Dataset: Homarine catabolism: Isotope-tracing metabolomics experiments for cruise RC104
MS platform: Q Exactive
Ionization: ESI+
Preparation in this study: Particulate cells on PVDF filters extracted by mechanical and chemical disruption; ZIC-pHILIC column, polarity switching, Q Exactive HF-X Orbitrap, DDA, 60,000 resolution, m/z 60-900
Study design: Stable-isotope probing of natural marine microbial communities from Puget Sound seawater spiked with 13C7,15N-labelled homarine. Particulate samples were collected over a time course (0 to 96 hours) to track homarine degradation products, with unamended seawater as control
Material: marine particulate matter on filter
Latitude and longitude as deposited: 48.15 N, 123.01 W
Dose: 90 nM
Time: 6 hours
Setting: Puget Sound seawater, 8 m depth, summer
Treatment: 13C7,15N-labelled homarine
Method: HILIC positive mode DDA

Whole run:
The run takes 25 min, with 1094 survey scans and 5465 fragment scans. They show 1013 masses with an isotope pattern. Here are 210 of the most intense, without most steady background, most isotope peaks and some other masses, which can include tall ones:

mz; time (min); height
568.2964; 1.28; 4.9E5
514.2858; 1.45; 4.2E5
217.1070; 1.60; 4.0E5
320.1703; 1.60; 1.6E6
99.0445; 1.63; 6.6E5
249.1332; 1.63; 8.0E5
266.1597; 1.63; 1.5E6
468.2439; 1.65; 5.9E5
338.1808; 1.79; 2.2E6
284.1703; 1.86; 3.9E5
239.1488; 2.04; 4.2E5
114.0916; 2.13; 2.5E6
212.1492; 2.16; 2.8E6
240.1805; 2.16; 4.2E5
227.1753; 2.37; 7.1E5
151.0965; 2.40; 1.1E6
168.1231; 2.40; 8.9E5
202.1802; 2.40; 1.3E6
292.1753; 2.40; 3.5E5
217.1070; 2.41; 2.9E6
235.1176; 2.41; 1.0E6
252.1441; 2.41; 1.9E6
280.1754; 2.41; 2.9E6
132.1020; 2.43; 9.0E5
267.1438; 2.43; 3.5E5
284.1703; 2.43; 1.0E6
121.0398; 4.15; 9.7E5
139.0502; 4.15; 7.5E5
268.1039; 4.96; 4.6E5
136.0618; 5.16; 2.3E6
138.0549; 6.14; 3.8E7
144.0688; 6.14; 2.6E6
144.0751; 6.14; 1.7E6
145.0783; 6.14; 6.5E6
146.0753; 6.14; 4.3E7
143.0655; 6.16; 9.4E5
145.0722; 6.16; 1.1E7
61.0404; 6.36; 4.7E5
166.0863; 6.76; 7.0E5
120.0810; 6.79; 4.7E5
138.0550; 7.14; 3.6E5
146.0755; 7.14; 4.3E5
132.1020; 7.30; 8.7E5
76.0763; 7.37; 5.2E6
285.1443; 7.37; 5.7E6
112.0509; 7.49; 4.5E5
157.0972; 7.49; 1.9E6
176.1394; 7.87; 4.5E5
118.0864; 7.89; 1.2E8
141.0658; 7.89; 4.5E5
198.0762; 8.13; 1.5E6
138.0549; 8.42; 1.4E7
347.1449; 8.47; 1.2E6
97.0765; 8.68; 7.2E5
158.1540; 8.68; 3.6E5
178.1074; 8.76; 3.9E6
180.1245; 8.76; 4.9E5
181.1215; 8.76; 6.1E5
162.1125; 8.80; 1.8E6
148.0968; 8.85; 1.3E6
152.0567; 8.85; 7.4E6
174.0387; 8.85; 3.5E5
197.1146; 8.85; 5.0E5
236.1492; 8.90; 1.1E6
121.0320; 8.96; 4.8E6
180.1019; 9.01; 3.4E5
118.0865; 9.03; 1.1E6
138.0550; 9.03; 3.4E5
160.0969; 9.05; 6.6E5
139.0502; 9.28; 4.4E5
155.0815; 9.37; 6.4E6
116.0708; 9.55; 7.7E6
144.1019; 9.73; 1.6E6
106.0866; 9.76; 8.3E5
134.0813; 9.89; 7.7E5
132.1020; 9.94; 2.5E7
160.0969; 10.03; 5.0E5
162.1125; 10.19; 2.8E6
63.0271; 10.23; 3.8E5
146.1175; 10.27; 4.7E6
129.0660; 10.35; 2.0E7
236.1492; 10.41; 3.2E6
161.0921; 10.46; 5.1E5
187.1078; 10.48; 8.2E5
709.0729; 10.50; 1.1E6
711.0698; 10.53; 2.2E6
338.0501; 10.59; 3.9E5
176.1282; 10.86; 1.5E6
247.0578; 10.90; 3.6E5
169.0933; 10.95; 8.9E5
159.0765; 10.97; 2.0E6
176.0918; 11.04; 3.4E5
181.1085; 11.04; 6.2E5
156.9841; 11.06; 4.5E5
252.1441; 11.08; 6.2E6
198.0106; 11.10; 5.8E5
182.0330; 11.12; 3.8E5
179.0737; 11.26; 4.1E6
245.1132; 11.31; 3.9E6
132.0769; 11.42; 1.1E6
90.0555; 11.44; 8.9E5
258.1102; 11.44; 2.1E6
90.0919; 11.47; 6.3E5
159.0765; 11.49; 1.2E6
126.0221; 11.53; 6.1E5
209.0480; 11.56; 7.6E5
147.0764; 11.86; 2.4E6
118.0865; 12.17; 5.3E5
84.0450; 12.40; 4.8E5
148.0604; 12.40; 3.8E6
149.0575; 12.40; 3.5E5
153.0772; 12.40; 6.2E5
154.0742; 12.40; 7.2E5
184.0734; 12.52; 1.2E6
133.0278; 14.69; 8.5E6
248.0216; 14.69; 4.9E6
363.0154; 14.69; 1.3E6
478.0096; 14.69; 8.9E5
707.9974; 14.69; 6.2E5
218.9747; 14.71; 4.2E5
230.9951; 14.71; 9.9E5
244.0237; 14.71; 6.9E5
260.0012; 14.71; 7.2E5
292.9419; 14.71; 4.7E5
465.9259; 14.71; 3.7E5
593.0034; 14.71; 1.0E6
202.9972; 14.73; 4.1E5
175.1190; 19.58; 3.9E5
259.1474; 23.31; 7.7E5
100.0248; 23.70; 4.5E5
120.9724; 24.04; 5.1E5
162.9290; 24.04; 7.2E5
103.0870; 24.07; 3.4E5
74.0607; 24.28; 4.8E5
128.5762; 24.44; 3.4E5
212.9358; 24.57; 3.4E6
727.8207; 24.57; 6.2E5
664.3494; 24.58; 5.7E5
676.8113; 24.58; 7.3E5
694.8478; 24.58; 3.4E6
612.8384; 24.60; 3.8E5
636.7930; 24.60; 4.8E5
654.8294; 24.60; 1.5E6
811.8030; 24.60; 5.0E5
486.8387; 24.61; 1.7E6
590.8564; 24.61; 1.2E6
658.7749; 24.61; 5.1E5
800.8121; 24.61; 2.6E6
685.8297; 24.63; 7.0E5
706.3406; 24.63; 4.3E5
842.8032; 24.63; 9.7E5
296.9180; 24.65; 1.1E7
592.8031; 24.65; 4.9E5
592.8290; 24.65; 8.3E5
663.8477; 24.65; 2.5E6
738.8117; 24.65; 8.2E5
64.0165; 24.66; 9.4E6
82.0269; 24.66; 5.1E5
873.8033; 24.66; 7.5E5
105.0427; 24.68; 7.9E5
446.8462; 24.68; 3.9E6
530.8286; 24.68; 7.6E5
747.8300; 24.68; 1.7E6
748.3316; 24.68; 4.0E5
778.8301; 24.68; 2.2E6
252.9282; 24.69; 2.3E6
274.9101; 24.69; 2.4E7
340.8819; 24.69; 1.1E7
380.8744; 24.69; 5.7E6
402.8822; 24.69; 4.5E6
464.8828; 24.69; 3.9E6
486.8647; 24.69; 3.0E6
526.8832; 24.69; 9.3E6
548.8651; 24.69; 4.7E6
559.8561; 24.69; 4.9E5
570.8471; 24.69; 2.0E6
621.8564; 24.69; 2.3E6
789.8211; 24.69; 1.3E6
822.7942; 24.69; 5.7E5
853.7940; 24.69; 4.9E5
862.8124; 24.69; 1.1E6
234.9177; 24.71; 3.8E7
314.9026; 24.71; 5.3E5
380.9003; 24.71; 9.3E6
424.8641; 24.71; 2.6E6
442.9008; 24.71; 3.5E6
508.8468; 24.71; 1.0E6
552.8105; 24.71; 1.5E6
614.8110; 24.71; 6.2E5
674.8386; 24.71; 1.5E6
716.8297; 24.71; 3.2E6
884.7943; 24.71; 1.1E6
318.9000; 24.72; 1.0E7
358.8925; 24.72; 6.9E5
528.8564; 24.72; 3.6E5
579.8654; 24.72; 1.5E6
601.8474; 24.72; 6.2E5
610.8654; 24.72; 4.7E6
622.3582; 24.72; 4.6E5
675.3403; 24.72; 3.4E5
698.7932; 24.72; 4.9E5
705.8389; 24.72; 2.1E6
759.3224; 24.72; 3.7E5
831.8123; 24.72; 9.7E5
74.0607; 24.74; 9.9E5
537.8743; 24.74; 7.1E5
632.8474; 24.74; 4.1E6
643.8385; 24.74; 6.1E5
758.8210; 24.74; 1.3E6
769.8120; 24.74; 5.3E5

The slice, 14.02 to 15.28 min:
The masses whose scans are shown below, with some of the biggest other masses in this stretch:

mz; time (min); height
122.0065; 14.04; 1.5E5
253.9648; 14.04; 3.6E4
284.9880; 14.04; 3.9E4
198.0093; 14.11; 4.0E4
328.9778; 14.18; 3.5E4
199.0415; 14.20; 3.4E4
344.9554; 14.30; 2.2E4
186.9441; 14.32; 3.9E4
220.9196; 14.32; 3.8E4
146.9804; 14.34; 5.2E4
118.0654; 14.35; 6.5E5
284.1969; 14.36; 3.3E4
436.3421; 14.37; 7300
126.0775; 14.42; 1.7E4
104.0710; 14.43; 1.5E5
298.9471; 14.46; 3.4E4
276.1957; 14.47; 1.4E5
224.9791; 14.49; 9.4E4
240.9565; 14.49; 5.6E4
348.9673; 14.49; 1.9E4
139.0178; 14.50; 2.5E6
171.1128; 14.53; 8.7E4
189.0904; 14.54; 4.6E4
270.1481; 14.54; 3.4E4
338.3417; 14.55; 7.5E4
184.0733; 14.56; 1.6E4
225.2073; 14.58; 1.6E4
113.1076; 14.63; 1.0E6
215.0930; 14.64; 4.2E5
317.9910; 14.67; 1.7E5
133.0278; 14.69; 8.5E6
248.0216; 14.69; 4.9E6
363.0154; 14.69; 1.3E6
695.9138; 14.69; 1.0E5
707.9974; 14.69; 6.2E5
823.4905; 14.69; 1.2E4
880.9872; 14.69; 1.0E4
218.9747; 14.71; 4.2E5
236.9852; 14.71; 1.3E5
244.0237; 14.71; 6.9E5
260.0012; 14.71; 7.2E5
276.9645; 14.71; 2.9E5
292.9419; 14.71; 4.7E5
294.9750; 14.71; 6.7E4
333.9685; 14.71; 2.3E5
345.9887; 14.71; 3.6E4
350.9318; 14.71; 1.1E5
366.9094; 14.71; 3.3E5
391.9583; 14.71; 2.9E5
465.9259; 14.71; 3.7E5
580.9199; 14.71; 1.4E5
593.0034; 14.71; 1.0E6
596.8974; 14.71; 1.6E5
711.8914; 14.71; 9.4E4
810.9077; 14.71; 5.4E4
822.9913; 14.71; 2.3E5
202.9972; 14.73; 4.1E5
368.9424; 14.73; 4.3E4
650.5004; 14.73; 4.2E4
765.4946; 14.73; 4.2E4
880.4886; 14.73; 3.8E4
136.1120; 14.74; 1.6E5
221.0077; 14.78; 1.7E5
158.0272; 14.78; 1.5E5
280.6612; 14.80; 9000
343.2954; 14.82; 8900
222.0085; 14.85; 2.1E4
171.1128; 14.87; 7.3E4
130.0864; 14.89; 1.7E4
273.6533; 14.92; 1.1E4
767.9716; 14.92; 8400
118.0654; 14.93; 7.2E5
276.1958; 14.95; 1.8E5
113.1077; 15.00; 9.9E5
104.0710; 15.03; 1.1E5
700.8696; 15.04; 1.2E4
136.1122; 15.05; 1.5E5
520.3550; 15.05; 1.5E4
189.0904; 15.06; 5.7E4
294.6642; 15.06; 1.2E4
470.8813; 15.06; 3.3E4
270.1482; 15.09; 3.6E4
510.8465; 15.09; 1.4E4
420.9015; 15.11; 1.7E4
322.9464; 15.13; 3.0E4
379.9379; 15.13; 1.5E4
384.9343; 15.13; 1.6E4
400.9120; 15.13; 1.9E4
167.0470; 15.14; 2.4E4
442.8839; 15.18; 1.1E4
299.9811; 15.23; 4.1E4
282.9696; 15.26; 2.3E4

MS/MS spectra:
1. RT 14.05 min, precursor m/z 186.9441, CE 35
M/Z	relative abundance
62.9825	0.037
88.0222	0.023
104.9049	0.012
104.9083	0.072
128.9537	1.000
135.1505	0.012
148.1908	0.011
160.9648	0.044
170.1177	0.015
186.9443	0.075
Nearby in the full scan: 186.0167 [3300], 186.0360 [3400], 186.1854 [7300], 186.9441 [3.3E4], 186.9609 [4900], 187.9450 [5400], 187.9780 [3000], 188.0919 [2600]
Likely inorganic or metal-containing ion. Confidence 0.80.

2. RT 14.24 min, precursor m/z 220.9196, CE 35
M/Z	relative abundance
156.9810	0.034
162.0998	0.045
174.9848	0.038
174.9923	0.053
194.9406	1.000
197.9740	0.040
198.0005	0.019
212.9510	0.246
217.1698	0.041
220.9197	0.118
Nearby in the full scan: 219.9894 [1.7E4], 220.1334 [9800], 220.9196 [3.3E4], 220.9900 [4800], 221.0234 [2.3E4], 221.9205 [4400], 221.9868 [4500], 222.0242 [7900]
Likely inorganic or metal-containing ion. Confidence 0.80.

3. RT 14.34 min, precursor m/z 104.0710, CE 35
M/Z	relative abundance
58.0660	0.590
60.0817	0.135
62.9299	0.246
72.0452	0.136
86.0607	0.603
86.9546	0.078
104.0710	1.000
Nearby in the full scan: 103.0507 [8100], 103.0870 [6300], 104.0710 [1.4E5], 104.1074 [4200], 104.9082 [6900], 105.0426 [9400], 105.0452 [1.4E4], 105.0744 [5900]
C4H10NO2+; most likely C4H9NO2 as [M+H]+. No structure assigned. Confidence 0.98. Class: Carboxylic acids and derivatives.
Ranked candidates for C4H9NO2 [M+H]+: 3-aminoisobutanoic acid, CC(CN)C(=O)O: 0.46 | something else: 0.54
Annotated peaks: 104.0710 C4H10NO2+ precursor | 86.0607 C4H8NO+ (loss of H2O) | 72.0452 C3H6NO+ (loss of CH4O) | 60.0817 C3H10N+ (loss of CO2) | 58.0660 C3H8N+ (loss of CH2O2)

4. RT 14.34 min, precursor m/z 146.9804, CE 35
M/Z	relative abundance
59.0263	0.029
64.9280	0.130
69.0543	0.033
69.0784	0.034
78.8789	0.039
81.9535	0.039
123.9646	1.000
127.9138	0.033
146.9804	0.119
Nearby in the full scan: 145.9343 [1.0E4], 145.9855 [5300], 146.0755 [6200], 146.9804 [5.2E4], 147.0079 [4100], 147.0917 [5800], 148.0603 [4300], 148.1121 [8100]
Likely inorganic or metal-containing ion. Confidence 0.65.

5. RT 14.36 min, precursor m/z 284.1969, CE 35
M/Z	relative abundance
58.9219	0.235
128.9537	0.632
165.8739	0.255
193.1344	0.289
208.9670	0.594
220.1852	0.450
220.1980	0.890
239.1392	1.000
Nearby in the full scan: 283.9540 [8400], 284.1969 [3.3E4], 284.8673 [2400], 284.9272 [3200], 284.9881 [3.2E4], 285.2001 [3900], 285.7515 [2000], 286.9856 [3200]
Likely inorganic or metal-containing ion. This scan alone may not settle the call. Confidence 0.78.

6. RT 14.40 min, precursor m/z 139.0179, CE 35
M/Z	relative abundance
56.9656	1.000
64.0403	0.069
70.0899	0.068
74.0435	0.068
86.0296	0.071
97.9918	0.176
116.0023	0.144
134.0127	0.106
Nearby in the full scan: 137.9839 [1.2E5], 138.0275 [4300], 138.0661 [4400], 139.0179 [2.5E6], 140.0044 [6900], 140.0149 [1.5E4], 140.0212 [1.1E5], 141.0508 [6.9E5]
Likely calcium adduct ion: CaC4H7N2O+. This scan alone may not settle the call. Confidence 0.91.

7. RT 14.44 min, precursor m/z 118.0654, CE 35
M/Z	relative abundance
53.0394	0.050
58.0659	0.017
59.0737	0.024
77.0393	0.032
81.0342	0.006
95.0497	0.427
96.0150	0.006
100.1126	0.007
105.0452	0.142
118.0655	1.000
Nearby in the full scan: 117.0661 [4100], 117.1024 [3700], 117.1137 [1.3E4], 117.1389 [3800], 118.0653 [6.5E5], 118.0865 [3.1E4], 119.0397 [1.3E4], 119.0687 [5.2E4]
Best ion formula, uncertain: C8H8N+.

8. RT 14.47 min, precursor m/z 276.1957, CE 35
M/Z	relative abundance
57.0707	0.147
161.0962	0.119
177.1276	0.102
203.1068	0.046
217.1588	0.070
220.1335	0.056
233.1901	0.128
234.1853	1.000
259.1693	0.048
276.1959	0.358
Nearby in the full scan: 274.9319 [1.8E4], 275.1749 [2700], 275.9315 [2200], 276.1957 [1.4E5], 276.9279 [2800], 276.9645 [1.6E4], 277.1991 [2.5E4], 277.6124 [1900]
Composition C17H26NO2+; not identified further. Confidence 0.93.
Ranked candidates for C17H25NO2 [M+H]+: CC(C)(C)c1cc(C2CC(=O)N2)cc(C(C)(C)C)c1O (in silico): 0.10 | 3-(3,5-ditert-butyl-2-hydroxyphenyl)prop-2-enamide, CC(C)(C)c1cc(C=CC(N)=O)c(O)c(C(C)(C)C)c1: 0.03 | something else: 0.87
Annotated peaks: 276.1959 C17H26NO2+ precursor | 259.1693 C17H23O2+ (loss of NH3) | 234.1853 C15H24NO+ (loss of C2H2O) | 233.1901 C16H25O+ (loss of HNCO) | 220.1335 C13H18NO2+ (loss of C4H8) | 217.1588 C15H21O+ (loss of C2H5NO) | 203.1068 C13H15O2+ (loss of C4H11N) | 177.1276 C12H17O+ (loss of C5H9NO) | 161.0962 C11H13O+ | 57.0707 C4H9+

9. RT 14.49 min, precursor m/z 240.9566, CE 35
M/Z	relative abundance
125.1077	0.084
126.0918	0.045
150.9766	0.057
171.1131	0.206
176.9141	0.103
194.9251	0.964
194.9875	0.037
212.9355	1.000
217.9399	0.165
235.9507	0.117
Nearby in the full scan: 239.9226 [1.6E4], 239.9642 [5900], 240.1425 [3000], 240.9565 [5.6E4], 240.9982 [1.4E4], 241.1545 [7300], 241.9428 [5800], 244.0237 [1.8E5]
Likely inorganic or metal-containing ion. Confidence 0.80.

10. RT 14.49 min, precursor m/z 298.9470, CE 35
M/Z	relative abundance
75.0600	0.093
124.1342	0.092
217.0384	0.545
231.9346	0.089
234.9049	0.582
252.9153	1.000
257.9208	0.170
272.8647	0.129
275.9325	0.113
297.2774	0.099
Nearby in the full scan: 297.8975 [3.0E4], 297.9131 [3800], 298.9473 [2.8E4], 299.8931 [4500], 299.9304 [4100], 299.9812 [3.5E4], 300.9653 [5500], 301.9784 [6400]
Likely inorganic or metal-containing ion. Confidence 0.80.

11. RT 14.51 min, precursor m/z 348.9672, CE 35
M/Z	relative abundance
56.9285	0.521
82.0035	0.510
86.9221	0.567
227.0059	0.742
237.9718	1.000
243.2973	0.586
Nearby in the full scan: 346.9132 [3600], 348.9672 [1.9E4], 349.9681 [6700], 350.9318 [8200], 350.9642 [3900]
Likely inorganic or metal-containing ion. This scan alone may not settle the call. Confidence 0.78.

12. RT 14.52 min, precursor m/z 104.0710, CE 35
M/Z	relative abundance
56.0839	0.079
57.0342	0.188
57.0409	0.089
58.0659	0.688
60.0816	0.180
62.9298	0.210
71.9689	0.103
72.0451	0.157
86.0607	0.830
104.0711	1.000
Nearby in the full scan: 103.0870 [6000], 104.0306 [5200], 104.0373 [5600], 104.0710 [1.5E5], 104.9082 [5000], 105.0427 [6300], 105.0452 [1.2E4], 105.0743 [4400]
Likely 3-aminoisobutanoic acid, CC(CN)C(=O)O (C4H9NO2, [M+H]+). Confidence 0.76.
Ranked candidates for C4H9NO2 [M+H]+: 3-aminoisobutanoic acid, CC(CN)C(=O)O: 0.76 | something else: 0.24
Annotated peaks: 104.0711 C4H10NO2+ precursor | 86.0607 C4H8NO+ (loss of H2O) | 72.0451 C3H6NO+ (loss of CH4O) | 60.0816 C3H10N+ (loss of CO2) | 58.0659 C3H8N+ (loss of CH2O2) | 57.0342 C3H5O+ (loss of CH5NO)

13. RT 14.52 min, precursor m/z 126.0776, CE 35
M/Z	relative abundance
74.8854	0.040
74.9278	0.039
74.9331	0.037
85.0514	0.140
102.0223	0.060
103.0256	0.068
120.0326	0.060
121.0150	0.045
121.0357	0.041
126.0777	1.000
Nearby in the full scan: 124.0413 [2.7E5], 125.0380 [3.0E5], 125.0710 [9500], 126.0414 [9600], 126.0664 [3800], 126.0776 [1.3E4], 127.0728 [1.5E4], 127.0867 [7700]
Best ion formula, uncertain: C4H8N5+. The spectrum may be mixed.

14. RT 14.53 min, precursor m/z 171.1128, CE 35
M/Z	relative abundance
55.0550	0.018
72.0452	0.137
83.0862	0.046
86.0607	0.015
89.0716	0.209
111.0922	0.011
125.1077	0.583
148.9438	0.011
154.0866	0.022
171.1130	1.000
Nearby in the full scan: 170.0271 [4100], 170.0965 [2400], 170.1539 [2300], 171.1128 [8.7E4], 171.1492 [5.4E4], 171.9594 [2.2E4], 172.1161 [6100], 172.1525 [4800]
C8H15N2O2+; most likely C8H14N2O2 as [M+H]+. No structure assigned. Confidence 0.84. Class: Carboxylic acids and derivatives.
Annotated peaks: 171.1130 C8H15N2O2+ precursor | 125.1077 C7H13N2+ (loss of CH2O2) | 89.0716 C3H9N2O+ (loss of C5H6O) | 83.0862 C6H11+ (loss of C2H4N2O2) | 72.0452 C3H6NO+ (loss of C5H9NO)

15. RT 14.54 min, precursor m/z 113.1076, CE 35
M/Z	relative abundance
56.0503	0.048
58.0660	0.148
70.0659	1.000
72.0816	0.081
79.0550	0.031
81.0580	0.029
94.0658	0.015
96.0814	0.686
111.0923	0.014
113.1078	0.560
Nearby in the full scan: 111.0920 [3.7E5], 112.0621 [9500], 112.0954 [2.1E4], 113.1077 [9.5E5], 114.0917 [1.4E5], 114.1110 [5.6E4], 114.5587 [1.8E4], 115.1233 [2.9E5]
C6H13N2+; most likely C6H12N2 as [M+H]+. No structure assigned. Confidence 0.96.
Annotated peaks: 113.1078 C6H13N2+ precursor | 96.0814 C6H10N+ (loss of NH3) | 72.0816 C4H10N+ (loss of C2H3N) | 70.0659 C4H8N+ (loss of C2H5N) | 58.0660 C3H8N+ (loss of C3H5N) | 56.0503 C3H6N+ (loss of C3H7N)

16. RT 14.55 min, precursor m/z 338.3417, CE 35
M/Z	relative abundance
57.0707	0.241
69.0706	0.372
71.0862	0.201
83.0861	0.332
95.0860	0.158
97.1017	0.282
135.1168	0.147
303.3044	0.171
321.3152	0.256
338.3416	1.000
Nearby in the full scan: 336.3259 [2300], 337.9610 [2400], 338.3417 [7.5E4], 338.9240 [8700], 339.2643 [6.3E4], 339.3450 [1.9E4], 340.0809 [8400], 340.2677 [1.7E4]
C22H44NO+; most likely C22H43NO as [M+H]+. No structure assigned. Confidence 0.93. Class: Fatty Acyls.
Annotated peaks: 338.3416 C22H44NO+ precursor | 135.1168 C10H15+ | 97.1017 C7H13+ | 95.0860 C7H11+ | 83.0861 C6H11+ | 71.0862 C5H11+ | 69.0706 C5H9+ | 57.0707 C4H9+

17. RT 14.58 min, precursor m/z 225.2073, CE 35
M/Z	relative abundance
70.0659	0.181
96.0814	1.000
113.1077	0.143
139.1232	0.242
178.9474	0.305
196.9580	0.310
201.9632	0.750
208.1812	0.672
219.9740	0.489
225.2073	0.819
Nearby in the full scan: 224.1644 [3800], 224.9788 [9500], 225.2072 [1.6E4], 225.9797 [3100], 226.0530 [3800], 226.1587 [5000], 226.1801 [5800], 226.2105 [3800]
C12H25N4+; most likely C12H24N4 as [M+H]+. No structure assigned. This scan alone may not settle the call. Confidence 0.86.
Ranked candidates for C12H24N4 [M+H]+: CC1CC2NC(C)NC3NC(C)CC(N1)C23: 0.13 | 5,12-dimethyl-1,4,8,11-tetrazacyclotetradeca-4,11-diene, CC1=NCCNCCC(C)=NCCNCC1: 0.09 | CC1CC2NC(C)CC3NC(C)CC(N1)N32: 0.03 | something else: 0.75
Annotated peaks: 225.2073 C12H25N4+ precursor | 208.1812 C12H22N3+ (loss of NH3) | 139.1232 C8H15N2+ (loss of C4H10N2) | 113.1077 C6H13N2+ | 96.0814 C6H10N+ | 70.0659 C4H8N+

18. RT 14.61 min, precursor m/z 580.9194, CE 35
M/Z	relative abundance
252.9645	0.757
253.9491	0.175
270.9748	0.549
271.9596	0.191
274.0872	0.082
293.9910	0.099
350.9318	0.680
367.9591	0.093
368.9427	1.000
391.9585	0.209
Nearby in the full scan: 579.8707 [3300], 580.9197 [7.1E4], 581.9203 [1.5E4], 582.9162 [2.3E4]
Likely inorganic or metal-containing ion. Confidence 0.80.

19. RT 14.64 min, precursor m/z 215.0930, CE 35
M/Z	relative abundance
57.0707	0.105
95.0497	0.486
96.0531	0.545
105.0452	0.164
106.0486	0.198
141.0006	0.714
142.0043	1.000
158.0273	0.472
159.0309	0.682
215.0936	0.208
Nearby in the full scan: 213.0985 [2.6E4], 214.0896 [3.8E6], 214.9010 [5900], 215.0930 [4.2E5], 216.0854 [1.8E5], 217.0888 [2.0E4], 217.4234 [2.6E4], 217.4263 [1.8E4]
Mass differences fit C4H8 to 159.0309. Small ions: 105.0452 C6H5N2+, 95.0497 C6H7O+. No formula scored well. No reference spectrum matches.

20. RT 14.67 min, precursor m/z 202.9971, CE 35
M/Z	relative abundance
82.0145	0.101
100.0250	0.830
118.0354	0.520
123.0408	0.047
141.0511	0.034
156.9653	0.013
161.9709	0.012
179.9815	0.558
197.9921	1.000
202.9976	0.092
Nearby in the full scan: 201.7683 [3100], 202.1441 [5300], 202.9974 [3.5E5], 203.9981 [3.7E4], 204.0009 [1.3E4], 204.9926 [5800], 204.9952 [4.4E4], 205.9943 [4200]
Likely magnesium adduct ion: MgC4H7N2O4S+. Confidence 0.50.

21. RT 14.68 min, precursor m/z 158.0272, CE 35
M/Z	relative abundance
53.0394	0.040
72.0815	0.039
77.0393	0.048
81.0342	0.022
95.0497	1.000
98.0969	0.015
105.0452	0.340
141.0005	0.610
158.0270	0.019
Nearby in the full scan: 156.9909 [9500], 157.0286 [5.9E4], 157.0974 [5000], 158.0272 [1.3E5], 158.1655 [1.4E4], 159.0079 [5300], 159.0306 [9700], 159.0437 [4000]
C6H7NO2S, seen as [M+H]+. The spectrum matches Benzenesulfonamide, N=S(=O)(O)c1ccccc1 (MSI level 2).
Annotated peaks: 158.0270 C6H8NO2S+ precursor | 141.0005 C6H5O2S+ (loss of NH3) | 95.0497 C6H7O+ (loss of HNOS) | 81.0342 C5H5O+ (loss of CH3NOS) | 77.0393 C6H5+ phenyl | 53.0394 C4H5+

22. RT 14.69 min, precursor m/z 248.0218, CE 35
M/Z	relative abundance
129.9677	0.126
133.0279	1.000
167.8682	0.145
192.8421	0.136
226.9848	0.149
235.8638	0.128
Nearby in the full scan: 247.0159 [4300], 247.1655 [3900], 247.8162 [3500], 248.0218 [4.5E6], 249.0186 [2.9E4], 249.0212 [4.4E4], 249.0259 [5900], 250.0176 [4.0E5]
Likely inorganic or metal-containing ion. Confidence 0.65.

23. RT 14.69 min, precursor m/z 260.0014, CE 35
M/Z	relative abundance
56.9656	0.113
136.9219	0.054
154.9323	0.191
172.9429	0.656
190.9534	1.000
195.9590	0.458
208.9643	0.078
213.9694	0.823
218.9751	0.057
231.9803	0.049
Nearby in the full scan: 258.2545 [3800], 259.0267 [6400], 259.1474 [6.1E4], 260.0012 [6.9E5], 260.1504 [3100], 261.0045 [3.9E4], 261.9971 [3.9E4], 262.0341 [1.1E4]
Likely inorganic or metal-containing ion. Confidence 0.80.

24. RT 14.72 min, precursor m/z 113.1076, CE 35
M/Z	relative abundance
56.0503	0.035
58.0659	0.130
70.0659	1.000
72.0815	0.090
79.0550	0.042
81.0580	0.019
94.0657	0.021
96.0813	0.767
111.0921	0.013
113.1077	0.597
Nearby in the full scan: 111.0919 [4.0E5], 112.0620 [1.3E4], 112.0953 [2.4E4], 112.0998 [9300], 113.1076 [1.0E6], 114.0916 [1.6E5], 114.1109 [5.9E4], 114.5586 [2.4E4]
C6H13N2+; most likely C6H12N2 as [M+H]+. No structure assigned. Confidence 0.96.
Annotated peaks: 113.1077 C6H13N2+ precursor | 96.0813 C6H10N+ (loss of NH3) | 72.0815 C4H10N+ (loss of C2H3N) | 70.0659 C4H8N+ (loss of C2H5N) | 58.0659 C3H8N+ (loss of C3H5N)

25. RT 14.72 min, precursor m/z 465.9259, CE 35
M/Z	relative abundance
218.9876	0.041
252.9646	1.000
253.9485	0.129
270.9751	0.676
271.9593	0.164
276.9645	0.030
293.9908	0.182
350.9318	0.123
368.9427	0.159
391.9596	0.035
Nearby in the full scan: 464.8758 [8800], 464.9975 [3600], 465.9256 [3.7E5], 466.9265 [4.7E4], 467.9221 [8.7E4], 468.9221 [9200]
Likely inorganic or metal-containing ion. Confidence 0.80.

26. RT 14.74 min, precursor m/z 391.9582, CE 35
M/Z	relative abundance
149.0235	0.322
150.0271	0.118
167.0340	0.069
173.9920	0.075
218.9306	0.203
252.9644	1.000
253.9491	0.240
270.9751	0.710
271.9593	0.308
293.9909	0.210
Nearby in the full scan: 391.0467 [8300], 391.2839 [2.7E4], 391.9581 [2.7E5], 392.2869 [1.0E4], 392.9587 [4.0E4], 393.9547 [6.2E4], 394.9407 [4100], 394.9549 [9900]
Likely inorganic or metal-containing ion. Confidence 0.80.

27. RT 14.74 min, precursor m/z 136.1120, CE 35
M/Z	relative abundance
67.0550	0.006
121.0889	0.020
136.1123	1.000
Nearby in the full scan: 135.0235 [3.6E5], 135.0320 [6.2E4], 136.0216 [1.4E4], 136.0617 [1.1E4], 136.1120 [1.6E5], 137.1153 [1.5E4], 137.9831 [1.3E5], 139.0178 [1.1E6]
Composition C9H14N+; not identified further. Confidence 1.00.
Annotated peaks: 136.1123 C9H14N+ precursor | 121.0889 C8H11N+• | 67.0550 C5H7+ (loss of C4H7N)

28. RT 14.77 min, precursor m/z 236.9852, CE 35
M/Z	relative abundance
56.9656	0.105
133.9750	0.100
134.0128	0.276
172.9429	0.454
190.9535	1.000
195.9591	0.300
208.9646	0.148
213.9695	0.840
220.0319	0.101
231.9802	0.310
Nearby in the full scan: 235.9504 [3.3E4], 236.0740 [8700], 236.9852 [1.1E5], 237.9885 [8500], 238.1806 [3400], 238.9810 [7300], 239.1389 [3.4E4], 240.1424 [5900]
Likely inorganic or metal-containing ion. Confidence 0.80.

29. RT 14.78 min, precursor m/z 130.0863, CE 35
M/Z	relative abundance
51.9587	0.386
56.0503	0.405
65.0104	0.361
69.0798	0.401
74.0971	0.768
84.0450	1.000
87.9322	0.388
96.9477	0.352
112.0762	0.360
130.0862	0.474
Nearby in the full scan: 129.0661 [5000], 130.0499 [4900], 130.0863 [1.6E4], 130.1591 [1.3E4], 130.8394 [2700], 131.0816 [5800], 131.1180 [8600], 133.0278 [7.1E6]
Composition C6H12NO2+; not identified further. Confidence 0.96.
Ranked candidates for C6H11NO2 [M+H]+: 2-(2-hydroxyethyl)pyrrolidin-3-one, O=C1CCNC1CCO: 0.10 | CCOC(=O)C1(N)CC1: 0.04 | something else: 0.86
Annotated peaks: 130.0862 C6H12NO2+ precursor | 112.0762 C6H10NO+ (loss of H2O) | 84.0450 C4H6NO+ (loss of C2H6O) | 74.0971 C4H12N+ (loss of C2O2) | 56.0503 C3H6N+ (loss of C3H6O2)

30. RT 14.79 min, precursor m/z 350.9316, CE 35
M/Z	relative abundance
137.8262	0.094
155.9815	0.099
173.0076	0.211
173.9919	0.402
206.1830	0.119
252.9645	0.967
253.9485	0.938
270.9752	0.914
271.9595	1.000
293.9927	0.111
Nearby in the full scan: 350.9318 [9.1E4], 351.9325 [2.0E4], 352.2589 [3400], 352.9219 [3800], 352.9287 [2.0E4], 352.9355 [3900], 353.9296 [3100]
Likely inorganic or metal-containing ion. Confidence 0.80.

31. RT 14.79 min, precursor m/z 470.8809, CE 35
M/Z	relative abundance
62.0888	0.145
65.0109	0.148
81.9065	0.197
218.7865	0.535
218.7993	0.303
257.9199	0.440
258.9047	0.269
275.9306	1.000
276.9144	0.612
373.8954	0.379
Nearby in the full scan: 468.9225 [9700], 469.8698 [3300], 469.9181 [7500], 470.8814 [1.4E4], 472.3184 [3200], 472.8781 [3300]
Likely inorganic or metal-containing ion. Confidence 0.80.

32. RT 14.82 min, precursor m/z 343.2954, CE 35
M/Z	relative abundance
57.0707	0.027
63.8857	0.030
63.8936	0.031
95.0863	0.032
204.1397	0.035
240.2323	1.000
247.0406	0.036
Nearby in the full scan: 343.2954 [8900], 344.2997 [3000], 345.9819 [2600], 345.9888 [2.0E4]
Composition C19H39N2O3+; not identified further. Confidence 1.00. Class: Carboxylic acids and derivatives.
Annotated peaks: 240.2323 C15H30NO+

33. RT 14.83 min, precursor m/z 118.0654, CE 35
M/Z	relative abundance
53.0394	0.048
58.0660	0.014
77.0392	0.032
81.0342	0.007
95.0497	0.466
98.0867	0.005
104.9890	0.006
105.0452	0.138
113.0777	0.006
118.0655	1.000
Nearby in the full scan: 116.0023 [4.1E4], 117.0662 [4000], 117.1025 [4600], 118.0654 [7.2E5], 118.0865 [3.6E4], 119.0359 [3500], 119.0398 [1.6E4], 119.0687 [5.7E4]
Best ion formula, uncertain: C8H8N+.

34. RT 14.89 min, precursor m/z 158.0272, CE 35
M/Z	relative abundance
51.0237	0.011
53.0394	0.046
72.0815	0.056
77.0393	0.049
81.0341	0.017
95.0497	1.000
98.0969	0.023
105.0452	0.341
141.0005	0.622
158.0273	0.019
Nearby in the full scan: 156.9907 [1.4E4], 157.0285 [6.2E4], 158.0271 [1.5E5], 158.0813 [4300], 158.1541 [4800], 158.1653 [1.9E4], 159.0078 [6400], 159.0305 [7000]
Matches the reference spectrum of Benzenesulfonamide. Formula C6H7NO2S, ion [M+H]+, structure N=S(=O)(O)c1ccccc1.
Annotated peaks: 158.0273 C6H8NO2S+ precursor | 141.0005 C6H5O2S+ (loss of NH3) | 95.0497 C6H7O+ (loss of HNOS) | 81.0341 C5H5O+ (loss of CH3NOS) | 77.0393 C6H5+ phenyl | 53.0394 C4H5+

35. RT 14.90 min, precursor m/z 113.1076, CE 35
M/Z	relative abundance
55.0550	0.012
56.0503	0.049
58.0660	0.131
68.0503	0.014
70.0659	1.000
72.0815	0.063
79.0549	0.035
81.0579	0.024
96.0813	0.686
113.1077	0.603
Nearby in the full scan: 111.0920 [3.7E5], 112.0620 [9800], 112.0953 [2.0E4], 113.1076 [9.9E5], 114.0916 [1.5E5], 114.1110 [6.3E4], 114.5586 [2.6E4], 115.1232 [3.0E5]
C6H13N2+; most likely C6H12N2 as [M+H]+. No structure assigned. Confidence 0.96.
Annotated peaks: 113.1077 C6H13N2+ precursor | 96.0813 C6H10N+ (loss of NH3) | 72.0815 C4H10N+ (loss of C2H3N) | 70.0659 C4H8N+ (loss of C2H5N) | 58.0660 C3H8N+ (loss of C3H5N) | 56.0503 C3H6N+ (loss of C3H7N)

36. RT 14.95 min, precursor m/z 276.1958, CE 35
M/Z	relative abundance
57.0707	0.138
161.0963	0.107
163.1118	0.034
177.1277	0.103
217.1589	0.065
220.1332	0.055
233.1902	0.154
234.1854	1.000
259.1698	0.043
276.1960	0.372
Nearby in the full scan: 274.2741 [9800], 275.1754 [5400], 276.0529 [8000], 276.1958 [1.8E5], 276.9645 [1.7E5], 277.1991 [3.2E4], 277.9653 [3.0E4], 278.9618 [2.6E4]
Composition C17H26NO2+; not identified further. Confidence 0.93.
Ranked candidates for C17H25NO2 [M+H]+: CC(C)(C)c1cc(C2CC(=O)N2)cc(C(C)(C)C)c1O (in silico): 0.10 | 3-(3,5-ditert-butyl-2-hydroxyphenyl)prop-2-enamide, CC(C)(C)c1cc(C=CC(N)=O)c(O)c(C(C)(C)C)c1: 0.03 | something else: 0.87
Annotated peaks: 276.1960 C17H26NO2+ precursor | 259.1698 C17H23O2+ (loss of NH3) | 234.1854 C15H24NO+ (loss of C2H2O) | 233.1902 C16H25O+ (loss of HNCO) | 220.1332 C13H18NO2+ (loss of C4H8) | 217.1589 C15H21O+ (loss of C2H5NO) | 177.1277 C12H17O+ (loss of C5H9NO) | 161.0963 C11H13O+ | 57.0707 C4H9+

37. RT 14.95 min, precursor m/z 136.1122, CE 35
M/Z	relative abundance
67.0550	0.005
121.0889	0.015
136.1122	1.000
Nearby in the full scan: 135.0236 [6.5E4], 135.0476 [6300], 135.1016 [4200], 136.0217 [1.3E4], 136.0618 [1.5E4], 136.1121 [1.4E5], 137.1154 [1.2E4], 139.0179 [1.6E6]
Composition C9H14N+; not identified further. Confidence 1.00.
Annotated peaks: 136.1122 C9H14N+ precursor | 121.0889 C8H11N+• | 67.0550 C5H7+ (loss of C4H7N)

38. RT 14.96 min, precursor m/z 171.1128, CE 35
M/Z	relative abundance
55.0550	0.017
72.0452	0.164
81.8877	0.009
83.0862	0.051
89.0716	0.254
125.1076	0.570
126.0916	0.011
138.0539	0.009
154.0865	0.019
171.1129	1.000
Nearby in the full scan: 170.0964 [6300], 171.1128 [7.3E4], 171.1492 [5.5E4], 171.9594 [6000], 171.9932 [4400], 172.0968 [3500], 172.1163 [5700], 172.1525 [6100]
C8H15N2O2+; most likely C8H14N2O2 as [M+H]+. No structure assigned. Confidence 0.84. Class: Carboxylic acids and derivatives.
Annotated peaks: 171.1129 C8H15N2O2+ precursor | 125.1076 C7H13N2+ (loss of CH2O2) | 89.0716 C3H9N2O+ (loss of C5H6O) | 83.0862 C6H11+ (loss of C2H4N2O2) | 72.0452 C3H6NO+ (loss of C5H9NO)

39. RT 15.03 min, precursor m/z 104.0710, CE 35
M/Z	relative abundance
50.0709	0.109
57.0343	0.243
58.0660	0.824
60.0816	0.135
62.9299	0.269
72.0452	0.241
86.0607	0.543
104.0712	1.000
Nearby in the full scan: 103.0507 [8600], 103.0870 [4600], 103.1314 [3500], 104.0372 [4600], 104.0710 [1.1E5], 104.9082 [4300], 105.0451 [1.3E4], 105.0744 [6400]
C4H10NO2+; most likely C4H9NO2 as [M+H]+. No structure assigned. Confidence 0.98. Class: Carboxylic acids and derivatives.
Ranked candidates for C4H9NO2 [M+H]+: 3-aminoisobutanoic acid, CC(CN)C(=O)O: 0.46 | something else: 0.54
Annotated peaks: 104.0712 C4H10NO2+ precursor | 86.0607 C4H8NO+ (loss of H2O) | 72.0452 C3H6NO+ (loss of CH4O) | 60.0816 C3H10N+ (loss of CO2) | 58.0660 C3H8N+ (loss of CH2O2) | 57.0343 C3H5O+ (loss of CH5NO)

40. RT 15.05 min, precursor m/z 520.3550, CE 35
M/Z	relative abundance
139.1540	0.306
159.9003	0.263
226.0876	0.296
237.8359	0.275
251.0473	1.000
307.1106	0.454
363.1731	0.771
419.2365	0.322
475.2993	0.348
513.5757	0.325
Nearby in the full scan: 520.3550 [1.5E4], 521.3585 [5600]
Mass differences fit C2H7N to 475.2993. Tentative formulas, best first: C30H51NO4P+, score 0.44. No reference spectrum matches.

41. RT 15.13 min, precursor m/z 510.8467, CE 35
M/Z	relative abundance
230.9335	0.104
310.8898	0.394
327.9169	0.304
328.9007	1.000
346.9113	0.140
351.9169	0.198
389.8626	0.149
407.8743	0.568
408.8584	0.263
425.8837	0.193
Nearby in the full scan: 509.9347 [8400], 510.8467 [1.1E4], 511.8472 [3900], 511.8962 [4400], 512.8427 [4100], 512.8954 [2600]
Likely inorganic or metal-containing ion. Confidence 0.80.

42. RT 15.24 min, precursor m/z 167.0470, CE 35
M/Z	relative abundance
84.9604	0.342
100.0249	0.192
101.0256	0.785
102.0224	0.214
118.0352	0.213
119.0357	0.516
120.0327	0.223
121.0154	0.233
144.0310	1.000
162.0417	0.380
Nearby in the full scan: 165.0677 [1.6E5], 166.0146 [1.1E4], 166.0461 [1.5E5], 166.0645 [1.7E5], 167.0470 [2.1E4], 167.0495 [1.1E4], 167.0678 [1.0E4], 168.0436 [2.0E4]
No formula scored well. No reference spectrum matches. The spectrum may be mixed.

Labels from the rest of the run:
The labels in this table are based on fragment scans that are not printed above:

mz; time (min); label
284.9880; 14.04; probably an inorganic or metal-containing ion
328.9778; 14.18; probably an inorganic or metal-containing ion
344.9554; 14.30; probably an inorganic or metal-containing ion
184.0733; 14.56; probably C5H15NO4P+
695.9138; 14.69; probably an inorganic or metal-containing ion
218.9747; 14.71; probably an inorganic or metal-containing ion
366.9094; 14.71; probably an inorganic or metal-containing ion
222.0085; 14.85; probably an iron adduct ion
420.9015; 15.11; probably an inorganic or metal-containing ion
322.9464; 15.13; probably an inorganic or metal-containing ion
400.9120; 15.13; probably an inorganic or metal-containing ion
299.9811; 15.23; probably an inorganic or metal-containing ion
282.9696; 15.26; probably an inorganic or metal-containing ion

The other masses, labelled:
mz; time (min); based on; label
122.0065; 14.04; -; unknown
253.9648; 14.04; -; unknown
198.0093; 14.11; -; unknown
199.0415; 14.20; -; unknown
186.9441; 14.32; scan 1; probably an inorganic or metal-containing ion
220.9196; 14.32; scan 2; probably an inorganic or metal-containing ion
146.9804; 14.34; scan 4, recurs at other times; probably an inorganic or metal-containing ion (perhaps background, or a peak's tail)
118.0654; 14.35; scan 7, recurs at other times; tentatively C8H8N+ (perhaps background, or a peak's tail)
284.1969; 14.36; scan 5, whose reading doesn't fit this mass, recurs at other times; unknown (perhaps background, or a peak's tail)
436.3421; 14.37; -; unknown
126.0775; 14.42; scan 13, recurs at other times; tentatively C4H8N5+ (the spectrum may be mixed) (perhaps background, or a peak's tail)
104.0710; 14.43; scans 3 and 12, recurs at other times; likely 3-aminoisobutanoic acid, C4H9NO2 [M+H]+ (perhaps background, or a peak's tail)
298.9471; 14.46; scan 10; probably an inorganic or metal-containing ion
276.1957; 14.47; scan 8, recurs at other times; C17H26NO2+ (perhaps background, or a peak's tail)
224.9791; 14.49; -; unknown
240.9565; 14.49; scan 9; probably an inorganic or metal-containing ion
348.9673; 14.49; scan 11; probably an inorganic or metal-containing ion
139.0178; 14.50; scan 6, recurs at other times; probably a calcium adduct ion (perhaps background, or a peak's tail)
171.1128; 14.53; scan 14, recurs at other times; probably C8H14N2O2 [M+H]+ (perhaps background, or a peak's tail)
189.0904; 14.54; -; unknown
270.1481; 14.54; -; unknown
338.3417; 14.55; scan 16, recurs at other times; probably C22H43NO [M+H]+ (perhaps background, or a peak's tail)
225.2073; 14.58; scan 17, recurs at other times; probably C12H24N4 [M+H]+ (perhaps background, or a peak's tail)
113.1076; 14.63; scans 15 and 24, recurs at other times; probably C6H12N2 [M+H]+ (perhaps background, or a peak's tail)
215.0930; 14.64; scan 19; unknown
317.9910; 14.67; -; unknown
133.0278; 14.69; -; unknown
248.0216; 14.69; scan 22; probably an inorganic or metal-containing ion
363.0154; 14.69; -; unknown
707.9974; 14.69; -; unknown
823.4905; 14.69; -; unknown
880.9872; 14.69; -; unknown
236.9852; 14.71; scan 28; probably an inorganic or metal-containing ion
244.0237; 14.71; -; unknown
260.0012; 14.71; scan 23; probably an inorganic or metal-containing ion
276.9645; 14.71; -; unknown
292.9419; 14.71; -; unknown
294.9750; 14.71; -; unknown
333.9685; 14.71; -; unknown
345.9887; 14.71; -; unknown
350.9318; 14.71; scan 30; probably an inorganic or metal-containing ion
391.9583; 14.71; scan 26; probably an inorganic or metal-containing ion
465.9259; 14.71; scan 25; probably an inorganic or metal-containing ion
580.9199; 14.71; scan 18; probably an inorganic or metal-containing ion
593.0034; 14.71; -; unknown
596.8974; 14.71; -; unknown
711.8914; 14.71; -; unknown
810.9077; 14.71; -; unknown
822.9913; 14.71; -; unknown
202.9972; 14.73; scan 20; probably a magnesium adduct ion
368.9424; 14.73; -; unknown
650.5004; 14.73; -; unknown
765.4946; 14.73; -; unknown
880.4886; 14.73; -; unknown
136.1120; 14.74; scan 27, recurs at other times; C9H14N+ (perhaps background, or a peak's tail)
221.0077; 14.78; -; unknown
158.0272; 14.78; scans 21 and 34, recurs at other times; putatively Benzenesulfonamide, C6H7NO2S [M+H]+ (perhaps background, or a peak's tail)
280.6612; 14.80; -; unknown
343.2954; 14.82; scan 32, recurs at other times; C19H39N2O3+ (perhaps background, or a peak's tail)
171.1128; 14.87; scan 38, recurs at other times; probably C8H14N2O2 [M+H]+ (perhaps background, or a peak's tail)
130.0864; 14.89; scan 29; C6H12NO2+
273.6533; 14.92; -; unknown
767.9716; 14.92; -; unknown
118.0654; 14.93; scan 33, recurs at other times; tentatively C8H8N+ (perhaps background, or a peak's tail)
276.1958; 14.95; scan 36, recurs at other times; C17H26NO2+ (perhaps background, or a peak's tail)
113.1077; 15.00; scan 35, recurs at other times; probably C6H12N2 [M+H]+ (perhaps background, or a peak's tail)
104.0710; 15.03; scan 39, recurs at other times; probably C4H9NO2 [M+H]+ (perhaps background, or a peak's tail)
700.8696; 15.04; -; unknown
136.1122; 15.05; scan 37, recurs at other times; C9H14N+ (perhaps background, or a peak's tail)
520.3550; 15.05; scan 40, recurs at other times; unknown (perhaps background, or a peak's tail)
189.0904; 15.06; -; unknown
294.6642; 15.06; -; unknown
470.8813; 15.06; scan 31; probably an inorganic or metal-containing ion
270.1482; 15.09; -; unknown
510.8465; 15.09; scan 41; probably an inorganic or metal-containing ion
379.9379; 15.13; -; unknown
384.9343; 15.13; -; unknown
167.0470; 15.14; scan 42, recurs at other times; unknown (perhaps background, or a peak's tail)
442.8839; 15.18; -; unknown